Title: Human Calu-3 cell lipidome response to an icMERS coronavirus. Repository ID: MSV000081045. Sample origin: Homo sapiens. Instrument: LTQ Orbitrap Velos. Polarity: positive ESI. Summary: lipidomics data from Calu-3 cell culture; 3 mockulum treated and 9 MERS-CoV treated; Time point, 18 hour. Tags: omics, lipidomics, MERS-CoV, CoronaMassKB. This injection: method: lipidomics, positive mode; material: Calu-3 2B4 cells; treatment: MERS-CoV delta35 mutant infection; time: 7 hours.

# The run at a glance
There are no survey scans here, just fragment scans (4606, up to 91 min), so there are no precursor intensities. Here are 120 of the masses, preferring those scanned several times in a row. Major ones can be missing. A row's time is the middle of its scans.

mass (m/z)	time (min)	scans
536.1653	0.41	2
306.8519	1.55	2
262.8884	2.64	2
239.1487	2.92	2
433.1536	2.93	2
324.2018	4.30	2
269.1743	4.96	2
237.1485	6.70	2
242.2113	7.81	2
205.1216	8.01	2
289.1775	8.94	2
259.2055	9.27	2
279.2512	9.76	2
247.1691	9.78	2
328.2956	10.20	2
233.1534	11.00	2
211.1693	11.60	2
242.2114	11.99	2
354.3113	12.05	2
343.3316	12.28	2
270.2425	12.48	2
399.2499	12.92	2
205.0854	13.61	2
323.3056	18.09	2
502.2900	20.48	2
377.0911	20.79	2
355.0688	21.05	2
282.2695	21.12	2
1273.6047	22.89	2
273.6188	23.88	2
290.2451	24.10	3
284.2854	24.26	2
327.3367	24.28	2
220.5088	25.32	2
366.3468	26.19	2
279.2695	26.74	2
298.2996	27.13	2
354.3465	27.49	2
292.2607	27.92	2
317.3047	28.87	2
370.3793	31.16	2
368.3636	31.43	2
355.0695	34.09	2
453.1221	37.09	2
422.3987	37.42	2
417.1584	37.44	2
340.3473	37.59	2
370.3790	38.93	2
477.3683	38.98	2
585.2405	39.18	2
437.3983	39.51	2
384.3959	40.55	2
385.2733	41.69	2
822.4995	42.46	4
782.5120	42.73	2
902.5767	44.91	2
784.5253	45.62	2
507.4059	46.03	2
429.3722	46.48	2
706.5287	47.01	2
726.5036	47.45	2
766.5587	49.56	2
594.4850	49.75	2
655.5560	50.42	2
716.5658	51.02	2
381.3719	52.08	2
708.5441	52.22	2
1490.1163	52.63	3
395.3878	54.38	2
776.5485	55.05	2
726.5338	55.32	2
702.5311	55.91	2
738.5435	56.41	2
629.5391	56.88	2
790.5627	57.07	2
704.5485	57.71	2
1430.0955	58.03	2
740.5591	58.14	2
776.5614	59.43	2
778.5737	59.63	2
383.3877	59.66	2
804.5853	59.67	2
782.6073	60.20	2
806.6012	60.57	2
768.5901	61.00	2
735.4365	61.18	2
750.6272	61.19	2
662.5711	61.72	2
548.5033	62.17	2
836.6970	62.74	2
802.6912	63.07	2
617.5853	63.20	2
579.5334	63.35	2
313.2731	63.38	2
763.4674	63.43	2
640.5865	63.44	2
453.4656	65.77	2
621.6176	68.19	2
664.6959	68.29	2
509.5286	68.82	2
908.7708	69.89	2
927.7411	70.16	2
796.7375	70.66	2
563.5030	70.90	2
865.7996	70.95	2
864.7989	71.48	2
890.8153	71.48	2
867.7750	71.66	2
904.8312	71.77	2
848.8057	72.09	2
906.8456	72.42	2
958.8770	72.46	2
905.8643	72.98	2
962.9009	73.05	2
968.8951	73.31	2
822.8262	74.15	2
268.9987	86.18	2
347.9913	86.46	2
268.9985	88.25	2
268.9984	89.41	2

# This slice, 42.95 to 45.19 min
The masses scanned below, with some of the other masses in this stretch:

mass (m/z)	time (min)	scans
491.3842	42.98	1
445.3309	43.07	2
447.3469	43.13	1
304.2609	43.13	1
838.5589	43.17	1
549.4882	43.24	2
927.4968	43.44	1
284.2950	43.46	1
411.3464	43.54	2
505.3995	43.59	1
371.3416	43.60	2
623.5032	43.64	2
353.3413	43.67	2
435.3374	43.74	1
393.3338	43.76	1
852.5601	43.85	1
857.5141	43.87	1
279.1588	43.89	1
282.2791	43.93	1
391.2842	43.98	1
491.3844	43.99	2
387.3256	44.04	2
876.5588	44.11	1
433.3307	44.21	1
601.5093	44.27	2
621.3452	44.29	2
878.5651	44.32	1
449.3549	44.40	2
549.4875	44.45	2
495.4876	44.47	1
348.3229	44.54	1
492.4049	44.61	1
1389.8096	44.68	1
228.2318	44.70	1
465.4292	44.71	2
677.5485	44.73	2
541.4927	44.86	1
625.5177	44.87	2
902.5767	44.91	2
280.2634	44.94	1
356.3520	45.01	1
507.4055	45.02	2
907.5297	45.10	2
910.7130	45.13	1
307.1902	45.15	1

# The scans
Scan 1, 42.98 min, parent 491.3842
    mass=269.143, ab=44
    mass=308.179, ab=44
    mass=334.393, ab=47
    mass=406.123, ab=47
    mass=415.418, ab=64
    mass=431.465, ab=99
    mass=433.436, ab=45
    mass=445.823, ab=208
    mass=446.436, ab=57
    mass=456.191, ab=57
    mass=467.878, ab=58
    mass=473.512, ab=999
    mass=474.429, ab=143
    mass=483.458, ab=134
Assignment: Tentative composition C29H51N2O4+. A better scan would help confirm this.

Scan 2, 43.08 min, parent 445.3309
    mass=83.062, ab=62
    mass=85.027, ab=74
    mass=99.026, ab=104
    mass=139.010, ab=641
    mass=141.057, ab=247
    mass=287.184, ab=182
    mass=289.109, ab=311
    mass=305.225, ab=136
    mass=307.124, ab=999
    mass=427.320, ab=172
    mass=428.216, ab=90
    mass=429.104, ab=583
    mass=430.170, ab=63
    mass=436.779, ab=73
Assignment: Tentative composition C28H45O4+. A better scan would help confirm this. Much of the strong signal is not assigned to this ion.

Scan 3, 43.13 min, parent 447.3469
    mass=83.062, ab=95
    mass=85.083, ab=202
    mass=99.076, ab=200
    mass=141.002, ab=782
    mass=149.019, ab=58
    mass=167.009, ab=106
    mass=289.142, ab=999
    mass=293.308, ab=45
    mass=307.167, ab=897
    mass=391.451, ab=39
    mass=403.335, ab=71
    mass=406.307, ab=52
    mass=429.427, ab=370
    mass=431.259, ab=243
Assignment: Tentative composition C28H47O4+. A better scan would help confirm this. Much of the strong signal is not assigned to this ion.

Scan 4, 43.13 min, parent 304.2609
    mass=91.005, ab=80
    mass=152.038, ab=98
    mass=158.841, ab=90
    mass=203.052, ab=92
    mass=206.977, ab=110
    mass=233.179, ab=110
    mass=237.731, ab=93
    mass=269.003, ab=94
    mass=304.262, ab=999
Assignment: Composition C18H35NNaO+; not identified further. This ion alone may not settle the call.

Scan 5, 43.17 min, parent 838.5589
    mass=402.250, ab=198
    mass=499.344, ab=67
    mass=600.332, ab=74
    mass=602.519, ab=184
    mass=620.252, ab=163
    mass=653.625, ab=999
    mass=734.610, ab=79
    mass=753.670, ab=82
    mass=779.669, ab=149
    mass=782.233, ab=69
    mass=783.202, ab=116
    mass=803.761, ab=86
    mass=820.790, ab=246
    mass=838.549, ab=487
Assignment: Tentative composition C46H81NO10P+.
Fragment ions: m/z 653.625 C45H81O2+; m/z 600.332 C30H51NO9P+; m/z 402.250 C20H36NO7+

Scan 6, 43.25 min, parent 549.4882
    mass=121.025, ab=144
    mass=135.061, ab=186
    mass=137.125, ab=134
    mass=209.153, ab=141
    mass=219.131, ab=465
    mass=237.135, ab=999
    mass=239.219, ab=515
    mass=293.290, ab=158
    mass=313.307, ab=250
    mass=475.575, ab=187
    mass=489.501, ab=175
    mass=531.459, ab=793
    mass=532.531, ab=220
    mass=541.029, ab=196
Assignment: Composition C35H65O4+; not identified further. A better scan would help confirm this.

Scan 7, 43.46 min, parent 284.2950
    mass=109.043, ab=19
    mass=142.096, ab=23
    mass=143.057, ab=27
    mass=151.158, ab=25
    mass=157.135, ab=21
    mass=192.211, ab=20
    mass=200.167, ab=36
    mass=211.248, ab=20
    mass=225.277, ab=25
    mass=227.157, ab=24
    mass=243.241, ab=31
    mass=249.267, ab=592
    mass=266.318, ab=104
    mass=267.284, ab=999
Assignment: Tentative composition C18H38NO+. Much of the strong signal is not assigned to this ion.

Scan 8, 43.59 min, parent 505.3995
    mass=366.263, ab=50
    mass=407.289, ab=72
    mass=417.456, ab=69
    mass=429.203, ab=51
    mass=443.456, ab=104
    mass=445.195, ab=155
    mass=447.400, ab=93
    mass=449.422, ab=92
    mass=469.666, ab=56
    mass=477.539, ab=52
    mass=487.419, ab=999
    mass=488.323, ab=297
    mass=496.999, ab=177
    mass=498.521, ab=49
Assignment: Tentative composition C30H53N2O4+. A better scan would help confirm this.

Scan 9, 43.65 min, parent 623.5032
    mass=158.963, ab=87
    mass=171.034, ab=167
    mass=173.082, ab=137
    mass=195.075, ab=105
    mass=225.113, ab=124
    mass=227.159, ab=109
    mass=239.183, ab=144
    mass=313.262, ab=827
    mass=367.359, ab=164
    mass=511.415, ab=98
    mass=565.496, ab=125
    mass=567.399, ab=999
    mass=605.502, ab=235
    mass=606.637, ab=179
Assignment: Composition C41H67O4+; not identified further. A better scan would help confirm this. Much of the strong signal is not assigned to this ion.

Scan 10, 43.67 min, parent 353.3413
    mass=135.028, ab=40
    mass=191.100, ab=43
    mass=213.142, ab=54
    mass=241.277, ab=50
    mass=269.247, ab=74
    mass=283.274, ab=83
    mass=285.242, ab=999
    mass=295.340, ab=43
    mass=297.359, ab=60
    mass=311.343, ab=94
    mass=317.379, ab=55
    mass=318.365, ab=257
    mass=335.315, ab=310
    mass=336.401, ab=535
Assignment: Composition C23H45O2+; not identified further. A better scan would help confirm this. Much of the strong signal is not assigned to this ion.

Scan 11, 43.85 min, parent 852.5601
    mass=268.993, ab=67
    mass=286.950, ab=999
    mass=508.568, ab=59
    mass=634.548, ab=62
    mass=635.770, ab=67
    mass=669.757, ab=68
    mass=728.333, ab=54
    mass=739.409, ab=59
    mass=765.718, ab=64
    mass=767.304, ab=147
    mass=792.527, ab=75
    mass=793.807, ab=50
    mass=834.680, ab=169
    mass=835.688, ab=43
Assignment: Tentative composition C43H83NO13P+. This ion alone may not settle the call. Much of the strong signal is not assigned to this ion.

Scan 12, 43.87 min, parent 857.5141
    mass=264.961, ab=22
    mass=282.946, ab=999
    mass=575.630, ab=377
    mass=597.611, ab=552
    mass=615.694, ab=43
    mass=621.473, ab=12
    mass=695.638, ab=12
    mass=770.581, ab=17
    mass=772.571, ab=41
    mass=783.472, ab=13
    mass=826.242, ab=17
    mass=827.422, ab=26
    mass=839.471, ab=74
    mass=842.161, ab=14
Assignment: A weak lead: PI 34:2, C43H79O13P, [M+Na]+. A better scan would help confirm this.
Fragment ions: m/z 282.946 C4H5NaO11P+

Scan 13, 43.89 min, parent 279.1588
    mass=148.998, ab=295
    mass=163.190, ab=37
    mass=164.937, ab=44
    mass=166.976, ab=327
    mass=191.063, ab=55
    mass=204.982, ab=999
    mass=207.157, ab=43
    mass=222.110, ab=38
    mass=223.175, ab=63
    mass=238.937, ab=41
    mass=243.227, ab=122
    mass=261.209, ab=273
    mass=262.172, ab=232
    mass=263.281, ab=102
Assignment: Composition C16H23O4+; not identified further. A better scan would help confirm this. Much of the strong signal is not assigned to this ion.

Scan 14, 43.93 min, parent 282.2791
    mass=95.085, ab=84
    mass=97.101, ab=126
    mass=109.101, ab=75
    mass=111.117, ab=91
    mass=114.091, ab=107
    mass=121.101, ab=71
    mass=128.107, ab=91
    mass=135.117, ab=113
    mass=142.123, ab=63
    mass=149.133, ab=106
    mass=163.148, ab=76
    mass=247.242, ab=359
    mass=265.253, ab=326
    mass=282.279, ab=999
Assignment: A weak lead: FA 18:1 amide, C18H35NO, [M+H]+.
Fragment ions: m/z 282.279 C18H36NO+ precursor; m/z 265.253 C18H33O+ loss of NH3; m/z 247.242 C18H31+ loss of H2O + NH3; m/z 149.133 C11H17+; m/z 142.123 C8H16NO+; m/z 135.117 C10H15+; m/z 128.107 C7H14NO+; m/z 121.101 C9H13+; m/z 114.091 C6H12NO+; m/z 111.117 C8H15+; m/z 109.101 C8H13+; m/z 97.101 C7H13+; m/z 95.085 C7H11+

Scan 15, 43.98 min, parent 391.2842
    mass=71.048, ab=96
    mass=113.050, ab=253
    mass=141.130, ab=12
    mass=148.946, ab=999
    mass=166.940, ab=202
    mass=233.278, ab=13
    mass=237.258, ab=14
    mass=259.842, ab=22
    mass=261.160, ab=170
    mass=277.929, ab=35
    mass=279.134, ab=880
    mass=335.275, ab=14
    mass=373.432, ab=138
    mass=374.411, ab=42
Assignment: Tentative composition C24H39O4+. A better scan would help confirm this. Much of the strong signal is not assigned to this ion.

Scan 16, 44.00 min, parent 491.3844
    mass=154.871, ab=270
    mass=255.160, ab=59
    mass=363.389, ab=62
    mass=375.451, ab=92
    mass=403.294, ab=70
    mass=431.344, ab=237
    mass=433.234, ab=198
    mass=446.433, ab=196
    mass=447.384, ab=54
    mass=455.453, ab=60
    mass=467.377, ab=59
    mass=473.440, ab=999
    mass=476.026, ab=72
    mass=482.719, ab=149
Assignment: Tentative composition C29H51N2O4+. A better scan would help confirm this. Much of the strong signal is not assigned to this ion.

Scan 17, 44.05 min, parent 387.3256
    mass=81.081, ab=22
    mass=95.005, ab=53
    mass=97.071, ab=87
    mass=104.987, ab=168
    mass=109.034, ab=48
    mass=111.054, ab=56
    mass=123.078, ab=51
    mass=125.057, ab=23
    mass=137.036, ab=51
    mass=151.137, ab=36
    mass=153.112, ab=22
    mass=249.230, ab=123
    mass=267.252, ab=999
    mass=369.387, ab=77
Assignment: Composition C26H43O2+; not identified further. A better scan would help confirm this. Much of the strong signal is not assigned to this ion.

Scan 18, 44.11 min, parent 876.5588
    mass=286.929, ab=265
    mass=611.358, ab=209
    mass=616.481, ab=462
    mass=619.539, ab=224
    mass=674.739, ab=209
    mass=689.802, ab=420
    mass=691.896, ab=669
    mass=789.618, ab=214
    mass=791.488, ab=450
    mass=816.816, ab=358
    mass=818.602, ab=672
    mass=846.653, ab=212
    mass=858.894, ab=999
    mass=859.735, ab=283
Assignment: Tentative composition C45H83NO13P+. Much of the strong signal is not assigned to this ion.

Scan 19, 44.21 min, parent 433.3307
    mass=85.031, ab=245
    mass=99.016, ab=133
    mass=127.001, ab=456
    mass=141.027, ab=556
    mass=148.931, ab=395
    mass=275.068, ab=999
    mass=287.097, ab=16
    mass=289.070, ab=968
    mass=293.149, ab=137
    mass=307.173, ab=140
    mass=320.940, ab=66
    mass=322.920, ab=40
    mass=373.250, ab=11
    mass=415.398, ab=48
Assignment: Tentative composition C27H45O4+. A better scan would help confirm this. Much of the strong signal is not assigned to this ion.

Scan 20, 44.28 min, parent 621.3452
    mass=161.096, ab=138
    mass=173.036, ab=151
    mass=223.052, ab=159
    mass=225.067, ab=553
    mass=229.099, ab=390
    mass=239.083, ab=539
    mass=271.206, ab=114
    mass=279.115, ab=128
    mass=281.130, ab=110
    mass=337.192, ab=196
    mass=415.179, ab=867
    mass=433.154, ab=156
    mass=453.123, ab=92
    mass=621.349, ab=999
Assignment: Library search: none. Ranked ion formulas (unconfirmed): C34H55O6P2+ 0.44.

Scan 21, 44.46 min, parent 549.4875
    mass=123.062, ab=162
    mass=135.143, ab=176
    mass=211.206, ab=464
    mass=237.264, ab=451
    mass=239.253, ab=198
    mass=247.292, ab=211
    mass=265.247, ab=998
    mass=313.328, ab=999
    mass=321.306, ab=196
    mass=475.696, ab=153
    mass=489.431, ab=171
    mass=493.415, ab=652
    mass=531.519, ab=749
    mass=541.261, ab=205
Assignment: Composition C35H65O4+; not identified further. A better scan would help confirm this.

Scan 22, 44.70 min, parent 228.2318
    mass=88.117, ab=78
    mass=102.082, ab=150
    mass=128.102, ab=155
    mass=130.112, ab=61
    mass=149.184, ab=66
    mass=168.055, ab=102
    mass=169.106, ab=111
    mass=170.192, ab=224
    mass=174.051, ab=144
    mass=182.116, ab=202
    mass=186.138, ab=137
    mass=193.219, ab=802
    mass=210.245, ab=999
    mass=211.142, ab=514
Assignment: Tentative composition C14H30NO+. A better scan would help confirm this.

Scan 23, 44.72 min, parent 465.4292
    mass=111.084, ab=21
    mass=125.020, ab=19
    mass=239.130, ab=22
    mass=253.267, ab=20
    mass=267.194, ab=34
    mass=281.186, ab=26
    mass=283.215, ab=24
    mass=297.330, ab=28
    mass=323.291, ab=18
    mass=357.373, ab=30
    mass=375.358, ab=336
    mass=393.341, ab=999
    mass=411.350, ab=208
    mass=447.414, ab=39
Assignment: Tentative composition C30H57O3+. This ion alone may not settle the call. Much of the strong signal is not assigned to this ion.

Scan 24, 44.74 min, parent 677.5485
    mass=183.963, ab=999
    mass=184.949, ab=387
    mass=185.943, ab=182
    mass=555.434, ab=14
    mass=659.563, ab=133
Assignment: Likely inorganic or metal-containing ion.

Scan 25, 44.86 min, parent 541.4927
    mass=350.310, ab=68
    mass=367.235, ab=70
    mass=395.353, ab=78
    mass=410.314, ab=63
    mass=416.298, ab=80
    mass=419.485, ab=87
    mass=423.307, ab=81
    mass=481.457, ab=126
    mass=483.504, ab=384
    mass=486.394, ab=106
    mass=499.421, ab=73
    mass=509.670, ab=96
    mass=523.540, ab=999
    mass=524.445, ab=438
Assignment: Tentative composition C32H65N2O4+. A better scan would help confirm this. Much of the strong signal is not assigned to this ion.

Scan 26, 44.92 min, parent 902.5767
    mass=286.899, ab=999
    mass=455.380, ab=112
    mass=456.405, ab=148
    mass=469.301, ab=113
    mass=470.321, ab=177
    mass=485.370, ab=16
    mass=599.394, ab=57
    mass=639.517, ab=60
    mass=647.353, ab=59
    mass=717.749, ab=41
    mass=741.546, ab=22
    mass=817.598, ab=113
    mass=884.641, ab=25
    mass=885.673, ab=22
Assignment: Tentative composition C47H85NO13P+. This ion alone may not settle the call.

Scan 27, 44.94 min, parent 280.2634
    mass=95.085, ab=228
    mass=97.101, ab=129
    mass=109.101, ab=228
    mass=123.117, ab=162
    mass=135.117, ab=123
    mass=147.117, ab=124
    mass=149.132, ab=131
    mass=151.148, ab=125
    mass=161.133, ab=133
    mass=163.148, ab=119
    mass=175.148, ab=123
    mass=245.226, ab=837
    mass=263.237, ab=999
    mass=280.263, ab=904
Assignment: A weak lead: FA 18:2 amide, C18H33NO, [M+H]+.
Fragment ions: m/z 280.263 C18H34NO+ precursor; m/z 263.237 C18H31O+ loss of NH3; m/z 245.226 C18H29+ loss of H2O + NH3; m/z 163.148 C12H19+; m/z 151.148 C11H19+; m/z 149.132 C11H17+; m/z 147.117 C11H15+; m/z 135.117 C10H15+; m/z 123.117 C9H15+; m/z 109.101 C8H13+; m/z 97.101 C7H13+; m/z 95.085 C7H11+

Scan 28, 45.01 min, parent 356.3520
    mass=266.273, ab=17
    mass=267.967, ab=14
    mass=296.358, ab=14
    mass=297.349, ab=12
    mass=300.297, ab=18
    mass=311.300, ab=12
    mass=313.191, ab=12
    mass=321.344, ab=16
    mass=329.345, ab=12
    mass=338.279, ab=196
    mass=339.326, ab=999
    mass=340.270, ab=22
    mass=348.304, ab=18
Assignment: Ion C22H46NO2+, likely [M+NH4]+ of C22H42O2; structure open.
Fragment ions: m/z 339.326 C22H43O2+ loss of NH3

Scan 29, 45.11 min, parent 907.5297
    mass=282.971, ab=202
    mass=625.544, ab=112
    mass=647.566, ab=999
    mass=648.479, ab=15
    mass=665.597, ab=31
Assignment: Ion C47H81NaO13P+, likely [M+Na]+ of C47H81O13P; structure open. A better scan would help confirm this.

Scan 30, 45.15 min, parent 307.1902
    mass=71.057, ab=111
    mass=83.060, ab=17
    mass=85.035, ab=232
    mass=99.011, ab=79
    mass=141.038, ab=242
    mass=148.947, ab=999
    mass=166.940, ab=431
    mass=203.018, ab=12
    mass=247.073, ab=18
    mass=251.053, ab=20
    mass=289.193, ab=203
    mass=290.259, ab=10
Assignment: Composition C18H27O4+; not identified further. A better scan would help confirm this. Much of the strong signal is not assigned to this ion.

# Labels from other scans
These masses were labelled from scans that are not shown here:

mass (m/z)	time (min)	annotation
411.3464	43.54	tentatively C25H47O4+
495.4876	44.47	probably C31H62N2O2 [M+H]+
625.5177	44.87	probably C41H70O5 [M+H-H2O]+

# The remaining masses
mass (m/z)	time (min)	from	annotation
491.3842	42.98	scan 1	tentatively C29H51N2O4+
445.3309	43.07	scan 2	tentatively C28H45O4+ (the spectrum may be mixed)
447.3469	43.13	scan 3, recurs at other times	tentatively C28H47O4+ (the spectrum may be mixed) (perhaps background, or a peak's tail)
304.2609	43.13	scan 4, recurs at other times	probably C18H35NNaO+ (perhaps background, or a peak's tail)
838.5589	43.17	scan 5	tentatively C46H81NO10P+
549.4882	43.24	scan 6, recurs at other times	probably C35H65O4+ (perhaps background, or a peak's tail)
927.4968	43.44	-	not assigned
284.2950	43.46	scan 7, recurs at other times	tentatively C18H38NO+ (the spectrum may be mixed) (perhaps background, or a peak's tail)
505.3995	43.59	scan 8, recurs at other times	tentatively C30H53N2O4+ (perhaps background, or a peak's tail)
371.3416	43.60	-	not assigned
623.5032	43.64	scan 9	probably C41H67O4+ (the spectrum may be mixed)
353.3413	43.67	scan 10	probably C23H45O2+ (the spectrum may be mixed)
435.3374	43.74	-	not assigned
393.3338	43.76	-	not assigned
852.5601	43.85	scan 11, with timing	probably [M+NH4]+ of the molecule that gives 857.5141 (tentatively PI 34:2)
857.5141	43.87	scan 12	tentatively PI 34:2, C43H79O13P [M+Na]+
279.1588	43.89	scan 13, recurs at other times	probably C16H23O4+ (the spectrum may be mixed) (perhaps background, or a peak's tail)
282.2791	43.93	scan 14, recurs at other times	tentatively FA 18:1 amide, C18H35NO [M+H]+, usually a lab contaminant (perhaps background, or a peak's tail)
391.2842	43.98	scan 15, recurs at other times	tentatively C24H39O4+ (the spectrum may be mixed) (perhaps background, or a peak's tail)
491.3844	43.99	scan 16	tentatively C29H51N2O4+ (the spectrum may be mixed)
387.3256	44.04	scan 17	probably C26H43O2+ (the spectrum may be mixed)
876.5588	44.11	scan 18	tentatively C45H83NO13P+ (the spectrum may be mixed)
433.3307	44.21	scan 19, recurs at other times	tentatively C27H45O4+ (the spectrum may be mixed) (perhaps background, or a peak's tail)
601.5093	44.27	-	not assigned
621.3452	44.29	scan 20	not assigned
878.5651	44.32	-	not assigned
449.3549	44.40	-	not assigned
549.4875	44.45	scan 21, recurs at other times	probably C35H65O4+ (perhaps background, or a peak's tail)
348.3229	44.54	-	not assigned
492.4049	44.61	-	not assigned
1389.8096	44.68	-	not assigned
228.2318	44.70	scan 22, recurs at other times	tentatively C14H30NO+ (perhaps background, or a peak's tail)
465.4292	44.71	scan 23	tentatively C30H57O3+ (the spectrum may be mixed)
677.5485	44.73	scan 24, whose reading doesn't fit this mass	not assigned
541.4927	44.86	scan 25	tentatively C32H65N2O4+ (the spectrum may be mixed)
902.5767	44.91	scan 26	tentatively C47H85NO13P+
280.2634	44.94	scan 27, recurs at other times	tentatively FA 18:2 amide, C18H33NO [M+H]+ (perhaps background, or a peak's tail)
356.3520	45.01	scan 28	probably C22H42O2 [M+NH4]+
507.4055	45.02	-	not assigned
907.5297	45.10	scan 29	probably C47H81O13P [M+Na]+
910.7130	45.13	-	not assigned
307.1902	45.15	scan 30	probably C18H27O4+ (the spectrum may be mixed)

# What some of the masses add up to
- At 43.87 min, 2 masses probably come from one molecule, tentatively PI 34:2 (C43H79O13P): 857.5141 [M+Na]+ and 852.5601 [M+NH4]+.